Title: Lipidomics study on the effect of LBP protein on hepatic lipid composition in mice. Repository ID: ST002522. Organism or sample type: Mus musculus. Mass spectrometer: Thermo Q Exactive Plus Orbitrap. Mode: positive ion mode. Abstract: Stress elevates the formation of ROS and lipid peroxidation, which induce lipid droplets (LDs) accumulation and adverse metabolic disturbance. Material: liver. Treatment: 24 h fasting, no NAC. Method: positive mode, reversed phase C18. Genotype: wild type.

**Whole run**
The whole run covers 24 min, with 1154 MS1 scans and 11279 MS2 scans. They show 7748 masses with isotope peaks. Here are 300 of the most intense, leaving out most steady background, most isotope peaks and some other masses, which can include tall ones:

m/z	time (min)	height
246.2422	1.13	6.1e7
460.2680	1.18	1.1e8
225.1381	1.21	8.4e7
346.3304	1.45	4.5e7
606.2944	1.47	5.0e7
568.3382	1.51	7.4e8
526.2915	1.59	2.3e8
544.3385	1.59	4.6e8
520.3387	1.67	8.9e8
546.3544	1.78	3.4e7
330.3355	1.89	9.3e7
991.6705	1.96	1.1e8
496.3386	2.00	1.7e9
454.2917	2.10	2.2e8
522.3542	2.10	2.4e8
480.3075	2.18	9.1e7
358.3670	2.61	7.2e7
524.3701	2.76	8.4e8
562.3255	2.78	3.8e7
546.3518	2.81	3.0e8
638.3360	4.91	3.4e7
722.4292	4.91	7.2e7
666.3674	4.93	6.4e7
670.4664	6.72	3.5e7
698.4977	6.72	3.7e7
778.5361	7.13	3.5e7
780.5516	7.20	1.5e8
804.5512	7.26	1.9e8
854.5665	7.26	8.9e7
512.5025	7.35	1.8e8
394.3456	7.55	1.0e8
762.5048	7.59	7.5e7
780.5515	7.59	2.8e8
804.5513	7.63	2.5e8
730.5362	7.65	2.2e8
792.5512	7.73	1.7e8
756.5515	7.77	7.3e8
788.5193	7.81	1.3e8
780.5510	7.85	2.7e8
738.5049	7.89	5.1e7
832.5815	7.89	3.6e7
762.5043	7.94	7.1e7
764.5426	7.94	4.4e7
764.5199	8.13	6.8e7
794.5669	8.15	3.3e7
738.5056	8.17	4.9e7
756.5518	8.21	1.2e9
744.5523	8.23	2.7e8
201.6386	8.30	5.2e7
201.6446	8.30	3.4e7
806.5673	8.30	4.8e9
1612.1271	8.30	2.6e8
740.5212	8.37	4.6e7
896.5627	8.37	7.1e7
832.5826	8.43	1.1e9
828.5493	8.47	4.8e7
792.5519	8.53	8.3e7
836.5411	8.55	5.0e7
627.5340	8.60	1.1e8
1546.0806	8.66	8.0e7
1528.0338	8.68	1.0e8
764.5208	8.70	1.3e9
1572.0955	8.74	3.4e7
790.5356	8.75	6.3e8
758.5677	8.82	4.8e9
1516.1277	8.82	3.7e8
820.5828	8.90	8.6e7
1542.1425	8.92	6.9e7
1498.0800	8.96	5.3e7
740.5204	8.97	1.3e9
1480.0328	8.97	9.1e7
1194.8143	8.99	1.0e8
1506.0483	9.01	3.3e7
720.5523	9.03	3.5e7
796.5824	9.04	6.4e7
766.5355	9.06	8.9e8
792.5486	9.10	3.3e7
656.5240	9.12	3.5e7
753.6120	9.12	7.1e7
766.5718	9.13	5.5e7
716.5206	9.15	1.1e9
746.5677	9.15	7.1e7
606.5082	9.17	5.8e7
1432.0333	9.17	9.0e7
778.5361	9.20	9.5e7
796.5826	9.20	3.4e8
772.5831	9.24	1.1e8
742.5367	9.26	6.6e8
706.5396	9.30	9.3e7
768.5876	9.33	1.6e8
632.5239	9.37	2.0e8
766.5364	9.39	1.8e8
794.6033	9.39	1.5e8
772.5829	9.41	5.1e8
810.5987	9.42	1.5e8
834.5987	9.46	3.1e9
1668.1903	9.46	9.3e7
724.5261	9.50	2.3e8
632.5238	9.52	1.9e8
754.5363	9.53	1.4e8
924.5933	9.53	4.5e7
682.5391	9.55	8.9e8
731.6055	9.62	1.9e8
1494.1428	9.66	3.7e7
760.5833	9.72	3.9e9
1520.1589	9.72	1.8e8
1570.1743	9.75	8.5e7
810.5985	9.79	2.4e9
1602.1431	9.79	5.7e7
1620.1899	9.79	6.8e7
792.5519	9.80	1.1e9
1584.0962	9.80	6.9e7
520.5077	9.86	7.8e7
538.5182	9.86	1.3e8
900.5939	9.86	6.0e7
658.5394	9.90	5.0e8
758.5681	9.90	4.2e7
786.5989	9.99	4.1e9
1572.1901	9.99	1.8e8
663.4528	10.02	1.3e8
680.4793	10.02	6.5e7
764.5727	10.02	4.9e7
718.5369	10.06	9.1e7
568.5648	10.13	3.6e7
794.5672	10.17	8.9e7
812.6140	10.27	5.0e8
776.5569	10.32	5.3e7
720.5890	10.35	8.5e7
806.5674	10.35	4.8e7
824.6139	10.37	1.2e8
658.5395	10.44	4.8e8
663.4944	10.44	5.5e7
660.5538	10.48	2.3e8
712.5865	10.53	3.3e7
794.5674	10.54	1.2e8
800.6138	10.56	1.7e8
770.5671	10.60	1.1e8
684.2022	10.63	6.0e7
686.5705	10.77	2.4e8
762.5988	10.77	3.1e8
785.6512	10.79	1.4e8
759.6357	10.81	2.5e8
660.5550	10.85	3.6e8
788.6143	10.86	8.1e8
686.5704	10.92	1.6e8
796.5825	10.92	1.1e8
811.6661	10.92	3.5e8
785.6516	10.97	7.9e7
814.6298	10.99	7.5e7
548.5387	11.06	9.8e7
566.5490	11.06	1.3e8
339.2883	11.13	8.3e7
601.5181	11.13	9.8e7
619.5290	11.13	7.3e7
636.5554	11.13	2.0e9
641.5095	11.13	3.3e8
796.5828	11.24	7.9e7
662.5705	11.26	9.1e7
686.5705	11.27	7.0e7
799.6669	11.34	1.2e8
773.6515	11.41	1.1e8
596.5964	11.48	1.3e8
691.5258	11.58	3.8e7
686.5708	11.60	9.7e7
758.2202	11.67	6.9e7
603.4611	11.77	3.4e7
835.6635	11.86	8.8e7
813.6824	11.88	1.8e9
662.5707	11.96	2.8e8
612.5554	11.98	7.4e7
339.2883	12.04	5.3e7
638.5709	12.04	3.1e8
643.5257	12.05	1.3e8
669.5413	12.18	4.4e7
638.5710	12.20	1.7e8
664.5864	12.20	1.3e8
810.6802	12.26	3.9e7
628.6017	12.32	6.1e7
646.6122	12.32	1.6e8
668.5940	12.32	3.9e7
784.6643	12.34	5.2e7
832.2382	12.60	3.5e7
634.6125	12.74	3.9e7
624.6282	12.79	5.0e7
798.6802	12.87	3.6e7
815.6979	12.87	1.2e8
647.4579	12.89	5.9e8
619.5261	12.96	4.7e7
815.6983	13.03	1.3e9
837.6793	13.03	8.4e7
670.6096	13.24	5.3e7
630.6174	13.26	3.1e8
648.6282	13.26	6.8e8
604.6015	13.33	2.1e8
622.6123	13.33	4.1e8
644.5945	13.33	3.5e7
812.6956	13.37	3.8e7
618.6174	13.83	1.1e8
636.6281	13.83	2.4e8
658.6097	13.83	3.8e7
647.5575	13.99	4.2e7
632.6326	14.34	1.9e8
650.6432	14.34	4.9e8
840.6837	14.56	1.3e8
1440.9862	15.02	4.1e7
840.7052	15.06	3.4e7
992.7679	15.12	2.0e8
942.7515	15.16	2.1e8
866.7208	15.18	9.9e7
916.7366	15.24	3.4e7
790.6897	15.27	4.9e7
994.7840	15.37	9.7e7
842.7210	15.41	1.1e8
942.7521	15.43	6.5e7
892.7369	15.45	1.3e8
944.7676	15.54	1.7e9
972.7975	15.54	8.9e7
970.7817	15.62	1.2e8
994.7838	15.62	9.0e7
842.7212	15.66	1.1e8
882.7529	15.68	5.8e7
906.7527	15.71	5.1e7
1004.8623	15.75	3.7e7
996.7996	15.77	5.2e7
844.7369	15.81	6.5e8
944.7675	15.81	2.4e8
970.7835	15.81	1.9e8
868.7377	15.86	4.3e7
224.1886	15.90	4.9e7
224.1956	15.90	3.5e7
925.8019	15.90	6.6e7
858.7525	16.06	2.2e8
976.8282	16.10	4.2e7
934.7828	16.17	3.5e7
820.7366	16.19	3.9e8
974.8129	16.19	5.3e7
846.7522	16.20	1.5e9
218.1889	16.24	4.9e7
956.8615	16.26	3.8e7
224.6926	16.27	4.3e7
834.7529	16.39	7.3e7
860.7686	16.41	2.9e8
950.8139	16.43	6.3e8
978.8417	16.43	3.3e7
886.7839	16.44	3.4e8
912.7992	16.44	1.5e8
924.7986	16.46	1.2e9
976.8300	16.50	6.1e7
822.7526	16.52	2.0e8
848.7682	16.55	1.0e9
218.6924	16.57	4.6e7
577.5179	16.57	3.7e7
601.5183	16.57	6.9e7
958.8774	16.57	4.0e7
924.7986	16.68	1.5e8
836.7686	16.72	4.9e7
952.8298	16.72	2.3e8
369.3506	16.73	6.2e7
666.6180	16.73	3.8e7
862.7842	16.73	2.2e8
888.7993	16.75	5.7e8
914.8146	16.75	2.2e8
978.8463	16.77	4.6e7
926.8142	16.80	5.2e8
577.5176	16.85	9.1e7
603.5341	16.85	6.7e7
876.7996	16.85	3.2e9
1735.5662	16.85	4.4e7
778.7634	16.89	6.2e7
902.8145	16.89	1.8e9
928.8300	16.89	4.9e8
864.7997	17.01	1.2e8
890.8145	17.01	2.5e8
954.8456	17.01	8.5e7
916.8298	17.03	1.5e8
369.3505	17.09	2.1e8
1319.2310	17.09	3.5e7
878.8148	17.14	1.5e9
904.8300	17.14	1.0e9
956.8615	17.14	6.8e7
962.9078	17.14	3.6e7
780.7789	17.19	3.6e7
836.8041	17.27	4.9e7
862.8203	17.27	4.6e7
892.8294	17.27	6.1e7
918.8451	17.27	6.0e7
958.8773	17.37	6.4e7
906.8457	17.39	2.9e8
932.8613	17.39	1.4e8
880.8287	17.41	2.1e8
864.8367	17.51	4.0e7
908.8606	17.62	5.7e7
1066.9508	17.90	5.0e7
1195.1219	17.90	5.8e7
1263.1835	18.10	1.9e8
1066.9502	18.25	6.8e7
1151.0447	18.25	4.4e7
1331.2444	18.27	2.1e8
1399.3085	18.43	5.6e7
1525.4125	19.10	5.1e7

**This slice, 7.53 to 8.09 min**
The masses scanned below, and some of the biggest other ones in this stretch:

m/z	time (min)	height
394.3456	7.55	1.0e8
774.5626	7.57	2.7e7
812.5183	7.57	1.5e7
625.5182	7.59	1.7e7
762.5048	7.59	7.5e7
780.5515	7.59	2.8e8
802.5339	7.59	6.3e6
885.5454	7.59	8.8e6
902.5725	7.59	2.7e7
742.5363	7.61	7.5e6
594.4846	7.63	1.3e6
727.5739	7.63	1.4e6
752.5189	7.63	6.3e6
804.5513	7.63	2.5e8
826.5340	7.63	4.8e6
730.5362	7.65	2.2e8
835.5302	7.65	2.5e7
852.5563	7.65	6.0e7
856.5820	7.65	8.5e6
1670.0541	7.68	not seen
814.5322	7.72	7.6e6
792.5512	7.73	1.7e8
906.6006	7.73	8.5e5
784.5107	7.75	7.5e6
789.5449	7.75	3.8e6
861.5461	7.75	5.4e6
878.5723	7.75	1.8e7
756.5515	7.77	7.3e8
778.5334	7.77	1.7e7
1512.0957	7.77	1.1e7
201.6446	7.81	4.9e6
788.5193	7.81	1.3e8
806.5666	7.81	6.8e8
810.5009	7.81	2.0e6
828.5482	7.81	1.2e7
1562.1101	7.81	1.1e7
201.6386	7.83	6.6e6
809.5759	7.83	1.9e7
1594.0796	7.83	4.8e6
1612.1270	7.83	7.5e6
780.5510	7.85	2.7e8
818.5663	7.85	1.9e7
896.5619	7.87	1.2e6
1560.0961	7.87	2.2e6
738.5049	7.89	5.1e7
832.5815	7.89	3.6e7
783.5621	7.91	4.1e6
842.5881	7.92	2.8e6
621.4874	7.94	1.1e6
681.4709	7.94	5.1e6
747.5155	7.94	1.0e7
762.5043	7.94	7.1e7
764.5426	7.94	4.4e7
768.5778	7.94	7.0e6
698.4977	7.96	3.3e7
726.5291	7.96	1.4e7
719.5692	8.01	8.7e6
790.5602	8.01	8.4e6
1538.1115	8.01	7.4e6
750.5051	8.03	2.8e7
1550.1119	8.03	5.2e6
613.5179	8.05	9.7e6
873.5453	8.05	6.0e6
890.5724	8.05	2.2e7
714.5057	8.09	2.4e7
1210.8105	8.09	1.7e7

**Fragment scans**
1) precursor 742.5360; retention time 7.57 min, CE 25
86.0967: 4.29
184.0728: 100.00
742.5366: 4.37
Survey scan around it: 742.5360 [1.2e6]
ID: Likely formula C41H76NO8P ([M+H]+, ion C41H77NO8P+). Class: Glycerophospholipids.
Assigned peaks: 86.0967 C5H12N+; 184.0728 C5H15NO4P+; 742.5366 C41H77NO8P+ precursor

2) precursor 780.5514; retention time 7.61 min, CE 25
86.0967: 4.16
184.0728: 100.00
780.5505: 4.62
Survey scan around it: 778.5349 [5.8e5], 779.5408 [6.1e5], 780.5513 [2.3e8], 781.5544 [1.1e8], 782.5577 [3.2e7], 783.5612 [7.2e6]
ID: Ion formula C42H80NNaO8P+; adduct and structure open. Another ion of the same compound would help confirm this.
Assigned peaks: 86.0967 C5H12N+; 780.5505 C42H80NNaO8P+ precursor

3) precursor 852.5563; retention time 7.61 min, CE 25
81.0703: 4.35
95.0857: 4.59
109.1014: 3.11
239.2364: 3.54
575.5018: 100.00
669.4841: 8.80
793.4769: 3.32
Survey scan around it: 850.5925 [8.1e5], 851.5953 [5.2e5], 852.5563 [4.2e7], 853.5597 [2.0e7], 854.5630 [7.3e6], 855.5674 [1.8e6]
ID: Likely formula C43H79O13P ([M+NH4]+, ion C43H83NO13P+). Class: Glycerophospholipids.
Assigned peaks: 81.0703 C6H9+; 95.0857 C7H11+; 575.5018 C37H67O4+; 669.4841 C38H70O7P+ (loss of C5H13NO6)

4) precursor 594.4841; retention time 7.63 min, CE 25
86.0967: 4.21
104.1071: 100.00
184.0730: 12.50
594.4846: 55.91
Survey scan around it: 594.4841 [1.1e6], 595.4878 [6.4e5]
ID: Ion formula C32H69NO6P+; adduct and structure open. Class: Glycerophospholipids.
Assigned peaks: 86.0967 C5H12N+; 104.1071 C5H14NO+; 184.0730 C5H15NO4P+; 594.4846 C32H69NO6P+ precursor

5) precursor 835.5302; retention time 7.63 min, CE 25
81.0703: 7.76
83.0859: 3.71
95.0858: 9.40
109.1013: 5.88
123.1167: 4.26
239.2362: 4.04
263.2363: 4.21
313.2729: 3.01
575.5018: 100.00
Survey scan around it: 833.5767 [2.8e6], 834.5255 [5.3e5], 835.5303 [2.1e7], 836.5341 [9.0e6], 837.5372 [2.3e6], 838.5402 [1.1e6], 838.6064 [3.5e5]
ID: Appears at about the same time as scan 3, and together they fit one molecule, C43H79O13P, as [M+NH4]+ there and [M+H]+ here. The ion is then C43H80O13P+.
Assigned peaks: 81.0703 C6H9+; 95.0858 C7H11+; 109.1013 C8H13+; 123.1167 C9H15+; 239.2362 C16H31O+; 263.2363 C18H31O+; 575.5018 C37H67O4+

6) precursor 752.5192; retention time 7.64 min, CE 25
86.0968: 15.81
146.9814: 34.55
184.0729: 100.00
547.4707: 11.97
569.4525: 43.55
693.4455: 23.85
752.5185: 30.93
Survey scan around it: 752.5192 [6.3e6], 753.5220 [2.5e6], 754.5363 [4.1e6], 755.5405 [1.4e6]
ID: Ion formula C40H76NNaO8P+; adduct and structure open. Class: Glycerophospholipids.
Assigned peaks: 86.0968 C5H12N+; 146.9814 C2H5NaO4P+; 693.4455 C37H67NaO8P+ (loss of C3H9N); 752.5185 C40H76NNaO8P+ precursor

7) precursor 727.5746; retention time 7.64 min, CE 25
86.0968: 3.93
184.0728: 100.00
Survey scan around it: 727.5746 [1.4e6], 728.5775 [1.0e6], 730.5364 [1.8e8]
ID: Likely formula C41H79N2O6P ([M+H]+, ion C41H80N2O6P+). Class: Sphingolipids.
Assigned peaks: 184.0728 C5H15NO4P+

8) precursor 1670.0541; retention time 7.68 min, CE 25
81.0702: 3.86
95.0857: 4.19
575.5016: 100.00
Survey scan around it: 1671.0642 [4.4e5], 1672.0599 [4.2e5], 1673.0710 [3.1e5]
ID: Ion formula C86H159O26P2+; adduct and structure open. Another ion of the same compound would help confirm this. Some main peaks are unassigned, so the spectrum may be mixed.

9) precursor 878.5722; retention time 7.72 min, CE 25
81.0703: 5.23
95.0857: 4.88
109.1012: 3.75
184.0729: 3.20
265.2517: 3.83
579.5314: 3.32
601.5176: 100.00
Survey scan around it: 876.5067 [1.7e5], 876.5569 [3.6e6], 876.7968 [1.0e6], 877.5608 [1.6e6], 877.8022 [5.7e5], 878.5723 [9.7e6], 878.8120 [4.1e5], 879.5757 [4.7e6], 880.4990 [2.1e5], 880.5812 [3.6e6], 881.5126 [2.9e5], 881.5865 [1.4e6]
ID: Fragments are those of a phosphatidylinositol. Mass fits PI 36:3, C45H81O13P, as [M+NH4]+. Sum composition; the individual chains are not resolved.
Assigned peaks: 81.0703 C6H9+; 95.0857 C7H11+; 601.5176 C39H69O4+

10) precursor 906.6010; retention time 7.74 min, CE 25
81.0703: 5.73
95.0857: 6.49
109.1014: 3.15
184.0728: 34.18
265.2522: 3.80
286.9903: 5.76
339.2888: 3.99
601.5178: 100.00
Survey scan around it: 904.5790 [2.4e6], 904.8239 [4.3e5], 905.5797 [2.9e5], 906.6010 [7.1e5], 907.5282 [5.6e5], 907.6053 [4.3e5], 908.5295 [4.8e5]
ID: By mass alone: 95.0857 C7H11+, 81.0703 C6H9+. Formula: undetermined. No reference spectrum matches.

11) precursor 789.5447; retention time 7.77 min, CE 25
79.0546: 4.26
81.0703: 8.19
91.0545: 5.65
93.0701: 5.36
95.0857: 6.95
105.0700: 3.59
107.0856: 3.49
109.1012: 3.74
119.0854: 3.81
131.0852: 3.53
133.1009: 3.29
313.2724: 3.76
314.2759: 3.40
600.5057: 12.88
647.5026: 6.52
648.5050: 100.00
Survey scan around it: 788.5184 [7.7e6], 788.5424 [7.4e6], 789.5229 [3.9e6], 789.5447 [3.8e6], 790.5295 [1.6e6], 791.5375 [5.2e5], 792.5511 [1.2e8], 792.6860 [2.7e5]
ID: Best ion formula, uncertain: C42H79NO10P+. The selected precursor is its M+1 isotope peak. The spectrum may be mixed.

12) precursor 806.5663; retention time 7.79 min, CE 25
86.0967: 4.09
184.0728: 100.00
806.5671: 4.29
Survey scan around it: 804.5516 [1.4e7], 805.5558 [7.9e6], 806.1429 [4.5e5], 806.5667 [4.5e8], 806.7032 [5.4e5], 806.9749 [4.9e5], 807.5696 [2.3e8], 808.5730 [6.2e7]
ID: [M+H]+ of PC 38:6, C46H80NO8P.
Assigned peaks: 86.0967 C5H12N+; 184.0728 C5H15NO4P+; 806.5671 C46H81NO8P+ precursor

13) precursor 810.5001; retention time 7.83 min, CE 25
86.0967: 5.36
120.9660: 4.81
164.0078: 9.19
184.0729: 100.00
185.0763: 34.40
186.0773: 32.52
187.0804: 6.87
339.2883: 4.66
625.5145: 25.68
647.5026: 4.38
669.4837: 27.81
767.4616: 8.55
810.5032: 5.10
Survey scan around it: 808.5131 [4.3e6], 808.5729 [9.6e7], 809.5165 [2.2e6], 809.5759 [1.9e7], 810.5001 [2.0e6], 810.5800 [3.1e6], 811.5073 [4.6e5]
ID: Best ion formula, uncertain: C45H74NNaO8P+. Class: Glycerophospholipids. The spectrum may be mixed.
Assigned peaks: 86.0967 C5H12N+; 164.0078 C2H8NNaO4P+; 339.2883 C19H40NaO3+; 767.4616 C43H69NaO8P+ (loss of C2H5N); 810.5032 C45H74NNaO8P+ precursor

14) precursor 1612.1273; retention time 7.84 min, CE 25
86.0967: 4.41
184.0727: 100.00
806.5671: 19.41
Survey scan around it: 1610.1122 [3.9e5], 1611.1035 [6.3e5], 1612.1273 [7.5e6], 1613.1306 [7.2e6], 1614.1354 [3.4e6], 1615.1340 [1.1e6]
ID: Appears at about the same time as scan 12, and the two masses fit one molecule, C46H80NO8P, as [M+H]+ there and [2M+H]+ here. Likely the lipid PC 38:6 (C46H80NO8P, [2M+H]+). Another ion of the same compound would help confirm this.
Assigned peaks: 86.0967 C5H12N+; 184.0727 C5H15NO4P+

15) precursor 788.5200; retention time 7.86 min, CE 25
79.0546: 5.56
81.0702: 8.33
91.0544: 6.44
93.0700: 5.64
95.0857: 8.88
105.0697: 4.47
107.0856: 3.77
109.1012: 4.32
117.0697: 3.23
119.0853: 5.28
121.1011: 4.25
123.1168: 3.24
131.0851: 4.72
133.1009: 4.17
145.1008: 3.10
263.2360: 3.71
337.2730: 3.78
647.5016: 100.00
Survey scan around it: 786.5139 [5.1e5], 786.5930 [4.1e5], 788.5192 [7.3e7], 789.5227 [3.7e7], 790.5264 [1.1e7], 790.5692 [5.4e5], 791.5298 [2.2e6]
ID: Lipid: PE 40:8 (C45H74NO8P, [M+H]+). Only the total of carbons and double bonds is known.
Assigned peaks: 79.0546 C6H7+; 81.0702 C6H9+; 91.0544 C7H7+; 93.0700 C7H9+; 95.0857 C7H11+; 105.0697 C8H9+; 109.1012 C8H13+; 119.0853 C9H11+; 121.1011 C9H13+; 131.0851 C10H11+; 133.1009 C10H13+

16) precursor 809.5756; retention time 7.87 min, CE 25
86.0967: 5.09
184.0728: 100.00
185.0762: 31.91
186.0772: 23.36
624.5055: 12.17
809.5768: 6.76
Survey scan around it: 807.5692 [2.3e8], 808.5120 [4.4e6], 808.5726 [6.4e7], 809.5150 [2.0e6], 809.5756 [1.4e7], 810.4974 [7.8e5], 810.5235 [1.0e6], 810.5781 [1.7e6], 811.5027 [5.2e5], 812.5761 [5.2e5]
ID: Best ion formula, uncertain: C45H82N2O8P+.
Assigned peaks: 86.0967 C5H12N+; 184.0728 C5H15NO4P+; 809.5768 C45H82N2O8P+ precursor

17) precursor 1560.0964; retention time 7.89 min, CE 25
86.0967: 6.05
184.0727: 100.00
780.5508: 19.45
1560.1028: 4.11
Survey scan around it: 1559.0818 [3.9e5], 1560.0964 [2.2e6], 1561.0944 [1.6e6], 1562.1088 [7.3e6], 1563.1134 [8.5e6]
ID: [2M+H]+ of PC 36:5, C44H78NO8P. Another ion of the same compound would help confirm this.
Assigned peaks: 86.0967 C5H12N+; 184.0727 C5H15NO4P+; 1560.1028 C88H157N2O16P2+ precursor

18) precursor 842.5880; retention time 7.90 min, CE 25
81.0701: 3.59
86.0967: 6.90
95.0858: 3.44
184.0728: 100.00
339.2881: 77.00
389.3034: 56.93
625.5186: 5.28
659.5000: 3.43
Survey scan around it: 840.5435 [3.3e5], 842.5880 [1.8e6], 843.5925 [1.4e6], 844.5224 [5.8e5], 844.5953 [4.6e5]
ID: Likely formula C46H84NO10P ([M+H]+, ion C46H85NO10P+).

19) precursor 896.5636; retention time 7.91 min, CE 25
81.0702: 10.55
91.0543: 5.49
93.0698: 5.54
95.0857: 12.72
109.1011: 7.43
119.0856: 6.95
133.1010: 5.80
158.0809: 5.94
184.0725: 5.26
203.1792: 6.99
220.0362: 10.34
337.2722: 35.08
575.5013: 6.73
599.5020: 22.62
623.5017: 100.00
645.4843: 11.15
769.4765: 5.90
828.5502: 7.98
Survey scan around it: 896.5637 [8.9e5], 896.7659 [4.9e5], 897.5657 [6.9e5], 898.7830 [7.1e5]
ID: By mass alone: 133.1010 C10H13+, 119.0856 C9H11+, 109.1011 C8H13+, 95.0857 C7H11+, 93.0698 C7H9+, 91.0543 C7H7+, 81.0702 C6H9+. Formula: undetermined. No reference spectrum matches.

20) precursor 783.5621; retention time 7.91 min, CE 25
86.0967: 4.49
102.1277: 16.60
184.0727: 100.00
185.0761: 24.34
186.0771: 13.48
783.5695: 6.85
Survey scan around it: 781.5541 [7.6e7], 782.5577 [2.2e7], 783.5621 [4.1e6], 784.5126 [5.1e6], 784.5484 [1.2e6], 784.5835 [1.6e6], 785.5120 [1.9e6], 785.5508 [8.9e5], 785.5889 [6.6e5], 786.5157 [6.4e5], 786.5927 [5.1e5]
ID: Best ion formula, uncertain: C43H80N2O8P+. Another ion of the same compound would help confirm this.
Assigned peaks: 86.0967 C5H12N+; 102.1277 C6H16N+; 184.0727 C5H15NO4P+; 783.5695 C43H80N2O8P+ precursor

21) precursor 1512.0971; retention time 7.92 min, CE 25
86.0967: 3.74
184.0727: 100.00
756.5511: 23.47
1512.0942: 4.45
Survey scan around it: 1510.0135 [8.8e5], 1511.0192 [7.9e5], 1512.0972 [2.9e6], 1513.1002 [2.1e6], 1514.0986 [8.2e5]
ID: Tentatively PE-NMe(16:0/20:3(8Z,11Z,14Z)), CCCCCC=CCC=CCC=CCCCCCCC(=O)OC(COC(=O)CCCCCCCCCCCCCCC)COP(=O)(O)OCCNC or a related isomer (C42H78NO8P, [2M+H]+). Class: Glycerophospholipids. Another ion of the same compound would help confirm this.
Assigned peaks: 184.0727 C5H15NO4P+; 1512.0942 C84H157N2O16P2+ precursor

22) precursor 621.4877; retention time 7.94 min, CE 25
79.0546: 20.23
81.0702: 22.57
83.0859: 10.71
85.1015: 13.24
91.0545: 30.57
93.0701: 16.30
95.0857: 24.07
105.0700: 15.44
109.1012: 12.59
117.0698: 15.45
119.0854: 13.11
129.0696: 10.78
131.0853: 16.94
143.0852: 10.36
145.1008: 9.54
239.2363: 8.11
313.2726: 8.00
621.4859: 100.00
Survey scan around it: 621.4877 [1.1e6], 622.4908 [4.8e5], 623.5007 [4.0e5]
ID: By mass alone: 145.1008 C11H13+, 143.0852 C11H11+, 131.0853 C10H11+, 129.0696 C10H9+, 119.0854 C9H11+, 117.0698 C9H9+, 109.1012 C8H13+, 105.0700 C8H9+, 95.0857 C7H11+, 93.0701 C7H9+, 91.0545 C7H7+, 85.1015 C6H13+, 83.0859 C6H11+, 81.0702 C6H9+, 79.0546 C6H7+. Commonly read as 91.0545 (benzyl or tropylium), though other structures fit. Formula: undetermined. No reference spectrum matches.

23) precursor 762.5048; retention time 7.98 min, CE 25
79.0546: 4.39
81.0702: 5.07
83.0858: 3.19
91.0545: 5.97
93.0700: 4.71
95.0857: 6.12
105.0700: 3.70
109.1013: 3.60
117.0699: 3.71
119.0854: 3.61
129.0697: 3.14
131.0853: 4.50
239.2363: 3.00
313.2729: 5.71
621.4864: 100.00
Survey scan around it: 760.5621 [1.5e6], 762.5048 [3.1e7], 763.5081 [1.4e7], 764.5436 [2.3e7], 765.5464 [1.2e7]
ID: Fragments are those of a phosphatidylethanolamine. Mass fits PE 38:7, C43H72NO8P, as [M+H]+.
Assigned peaks: 79.0546 C6H7+; 81.0702 C6H9+; 91.0545 C7H7+; 93.0700 C7H9+; 95.0857 C7H11+; 131.0853 C10H11+; 313.2729 C19H37O3+

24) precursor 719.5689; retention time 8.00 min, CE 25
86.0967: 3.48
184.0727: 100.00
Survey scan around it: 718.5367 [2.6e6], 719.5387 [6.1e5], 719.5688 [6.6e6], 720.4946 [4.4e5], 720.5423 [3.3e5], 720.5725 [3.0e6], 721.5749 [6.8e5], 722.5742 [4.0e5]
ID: Likely formula C39H79N2O7P ([M+H]+, ion C39H80N2O7P+).
Assigned peaks: 184.0727 C5H15NO4P+

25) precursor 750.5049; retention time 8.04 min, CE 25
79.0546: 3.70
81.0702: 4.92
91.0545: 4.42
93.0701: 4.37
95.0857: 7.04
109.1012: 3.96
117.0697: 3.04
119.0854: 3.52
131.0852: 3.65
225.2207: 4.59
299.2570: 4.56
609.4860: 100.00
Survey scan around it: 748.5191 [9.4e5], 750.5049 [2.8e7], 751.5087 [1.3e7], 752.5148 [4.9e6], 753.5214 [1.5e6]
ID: Lipid: PE 37:6 (C42H72NO8P, [M+H]+).
Assigned peaks: 81.0702 C6H9+; 91.0545 C7H7+; 93.0701 C7H9+; 95.0857 C7H11+; 225.2207 C15H29O+

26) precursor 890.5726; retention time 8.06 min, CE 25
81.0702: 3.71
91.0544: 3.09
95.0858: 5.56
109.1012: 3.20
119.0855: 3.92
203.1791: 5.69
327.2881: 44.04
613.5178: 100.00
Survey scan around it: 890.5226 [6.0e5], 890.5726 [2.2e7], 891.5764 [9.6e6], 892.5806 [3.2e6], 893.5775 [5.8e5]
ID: Level 3: PI 37:4 | C46H81O13P | [M+NH4]+. Only the total of carbons and double bonds is known.
Assigned peaks: 95.0858 C7H11+; 203.1791 C15H23+; 613.5178 C40H69O4+

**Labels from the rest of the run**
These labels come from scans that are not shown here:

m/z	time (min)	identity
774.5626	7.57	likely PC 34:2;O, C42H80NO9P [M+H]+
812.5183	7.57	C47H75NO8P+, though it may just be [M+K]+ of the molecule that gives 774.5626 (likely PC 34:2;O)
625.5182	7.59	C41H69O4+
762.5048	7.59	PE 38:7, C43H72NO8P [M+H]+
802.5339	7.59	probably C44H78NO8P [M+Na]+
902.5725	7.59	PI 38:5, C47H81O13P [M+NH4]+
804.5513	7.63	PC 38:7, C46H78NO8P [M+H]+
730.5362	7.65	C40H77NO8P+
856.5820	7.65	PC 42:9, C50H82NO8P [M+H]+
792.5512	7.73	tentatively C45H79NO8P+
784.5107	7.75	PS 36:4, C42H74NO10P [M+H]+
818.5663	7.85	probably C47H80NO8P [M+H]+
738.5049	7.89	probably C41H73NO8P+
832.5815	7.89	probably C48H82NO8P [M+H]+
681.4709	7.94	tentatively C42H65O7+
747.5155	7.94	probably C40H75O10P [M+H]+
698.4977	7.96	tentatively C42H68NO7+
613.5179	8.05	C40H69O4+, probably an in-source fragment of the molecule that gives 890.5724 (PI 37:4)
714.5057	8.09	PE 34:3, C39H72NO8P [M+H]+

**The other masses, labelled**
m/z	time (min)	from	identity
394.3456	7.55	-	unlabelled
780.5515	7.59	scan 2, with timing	probably C42H80NNaO8P+, though it may just be [M+H]+ of the molecule that gives 802.5339 (C44H78NO8P)
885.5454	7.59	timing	probably [M+H]+ of the molecule that gives 902.5725 (PI 38:5)
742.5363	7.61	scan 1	probably C41H76NO8P [M+H]+
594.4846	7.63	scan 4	C32H69NO6P+
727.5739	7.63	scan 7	probably C41H79N2O6P [M+H]+
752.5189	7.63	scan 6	C40H76NNaO8P+
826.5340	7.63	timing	probably [M+Na]+ of the molecule that gives 804.5513 (PC 38:7)
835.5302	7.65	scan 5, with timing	probably [M+H]+ of the molecule that gives 852.5563 (C43H79O13P)
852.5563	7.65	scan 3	probably C43H79O13P [M+NH4]+
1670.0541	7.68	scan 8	probably C86H159O26P2+ (the spectrum may be mixed) (not in the survey scan, so doubtful)
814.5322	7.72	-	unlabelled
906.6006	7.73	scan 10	unlabelled
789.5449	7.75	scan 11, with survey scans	probably an isotope peak of 788.5416
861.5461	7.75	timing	probably [M+H]+ of the molecule that gives 878.5723 (PI 36:3)
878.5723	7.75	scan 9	PI 36:3, C45H81O13P [M+NH4]+
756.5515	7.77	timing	probably [M+H]+ of the molecule that gives 1512.0957 (tentatively PE-NMe(16:0/20:3(8Z,11Z,14Z)) or an isomer)
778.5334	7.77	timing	probably [M+Na]+ of the molecule that gives 1512.0957 (tentatively PE-NMe(16:0/20:3(8Z,11Z,14Z)) or an isomer)
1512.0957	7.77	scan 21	tentatively PE-NMe(16:0/20:3(8Z,11Z,14Z)) or an isomer, C42H78NO8P [2M+H]+
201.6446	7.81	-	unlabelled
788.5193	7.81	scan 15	PE 40:8, C45H74NO8P [M+H]+
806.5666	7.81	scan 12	PC 38:6, C46H80NO8P [M+H]+
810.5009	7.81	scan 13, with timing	probably [M+Na]+ of the molecule that gives 788.5193 (PE 40:8)
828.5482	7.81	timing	probably [M+Na]+ of the molecule that gives 806.5666 (PC 38:6)
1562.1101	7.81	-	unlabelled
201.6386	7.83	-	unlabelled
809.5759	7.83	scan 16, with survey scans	probably an isotope peak of 806.5666, and not the ion that its scan alone suggests
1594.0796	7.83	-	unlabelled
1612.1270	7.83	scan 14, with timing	probably [2M+H]+ of the molecule that gives 806.5666 (PC 38:6)
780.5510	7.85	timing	probably [M+H]+ of the molecule that gives 1560.0961 (likely PC 36:5)
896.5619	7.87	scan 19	unlabelled
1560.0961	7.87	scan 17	likely PC 36:5, C44H78NO8P [2M+H]+
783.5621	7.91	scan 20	tentatively C43H80N2O8P+
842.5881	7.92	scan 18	probably C46H84NO10P [M+H]+
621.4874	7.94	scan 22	unlabelled
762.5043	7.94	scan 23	PE 38:7, C43H72NO8P [M+H]+
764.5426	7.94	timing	probably [M+NH4]+ of the molecule that gives 747.5155 (C40H75O10P)
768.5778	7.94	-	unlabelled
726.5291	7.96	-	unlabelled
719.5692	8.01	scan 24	probably C39H79N2O7P [M+H]+
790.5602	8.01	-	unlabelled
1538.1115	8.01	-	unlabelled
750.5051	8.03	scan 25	PE 37:6, C42H72NO8P [M+H]+
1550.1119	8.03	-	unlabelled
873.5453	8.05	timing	probably [M+H]+ of the molecule that gives 890.5724 (PI 37:4)
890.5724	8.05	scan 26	PI 37:4, C46H81O13P [M+NH4]+
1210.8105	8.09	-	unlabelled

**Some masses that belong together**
- At 7.59 min, 2 masses probably come from one molecule, PI 38:5 (C47H81O13P): 902.5725 [M+NH4]+ and 885.5454 [M+H]+.
- At 7.63 min, 2 masses probably come from one molecule, PC 38:7 (C46H78NO8P): 804.5513 [M+H]+ and 826.5340 [M+Na]+.
- At 7.65 min, 2 masses probably come from one molecule, C43H79O13P: 852.5563 [M+NH4]+ and 835.5302 [M+H]+.
- At 7.75 min, 2 masses probably come from one molecule, PI 36:3 (C45H81O13P): 878.5723 [M+NH4]+ and 861.5461 [M+H]+.
- At 7.77 min, 3 masses probably come from one molecule, tentatively PE-NMe(16:0/20:3(8Z,11Z,14Z)) or an isomer (C42H78NO8P): 1512.0957 [2M+H]+, 756.5515 [M+H]+ and 778.5334 [M+Na]+.
- At 7.81 min, 3 masses probably come from one molecule, PC 38:6 (C46H80NO8P): 806.5666 [M+H]+, 828.5482 [M+Na]+ and 1612.1270 [2M+H]+.
- At 7.81 min, 2 masses probably come from one molecule, PE 40:8 (C45H74NO8P): 788.5193 [M+H]+ and 810.5009 [M+Na]+.
- At 7.87 min, 2 masses probably come from one molecule, likely PC 36:5 (C44H78NO8P): 1560.0961 [2M+H]+ and 780.5510 [M+H]+.
- At 7.94 min, 2 masses probably come from one molecule, C40H75O10P: 747.5155 [M+H]+ and 764.5426 [M+NH4]+.
- At 8.05 min, 3 masses probably come from one molecule, PI 37:4 (C46H81O13P): 890.5724 [M+NH4]+, 873.5453 [M+H]+ and 613.5179 fragment.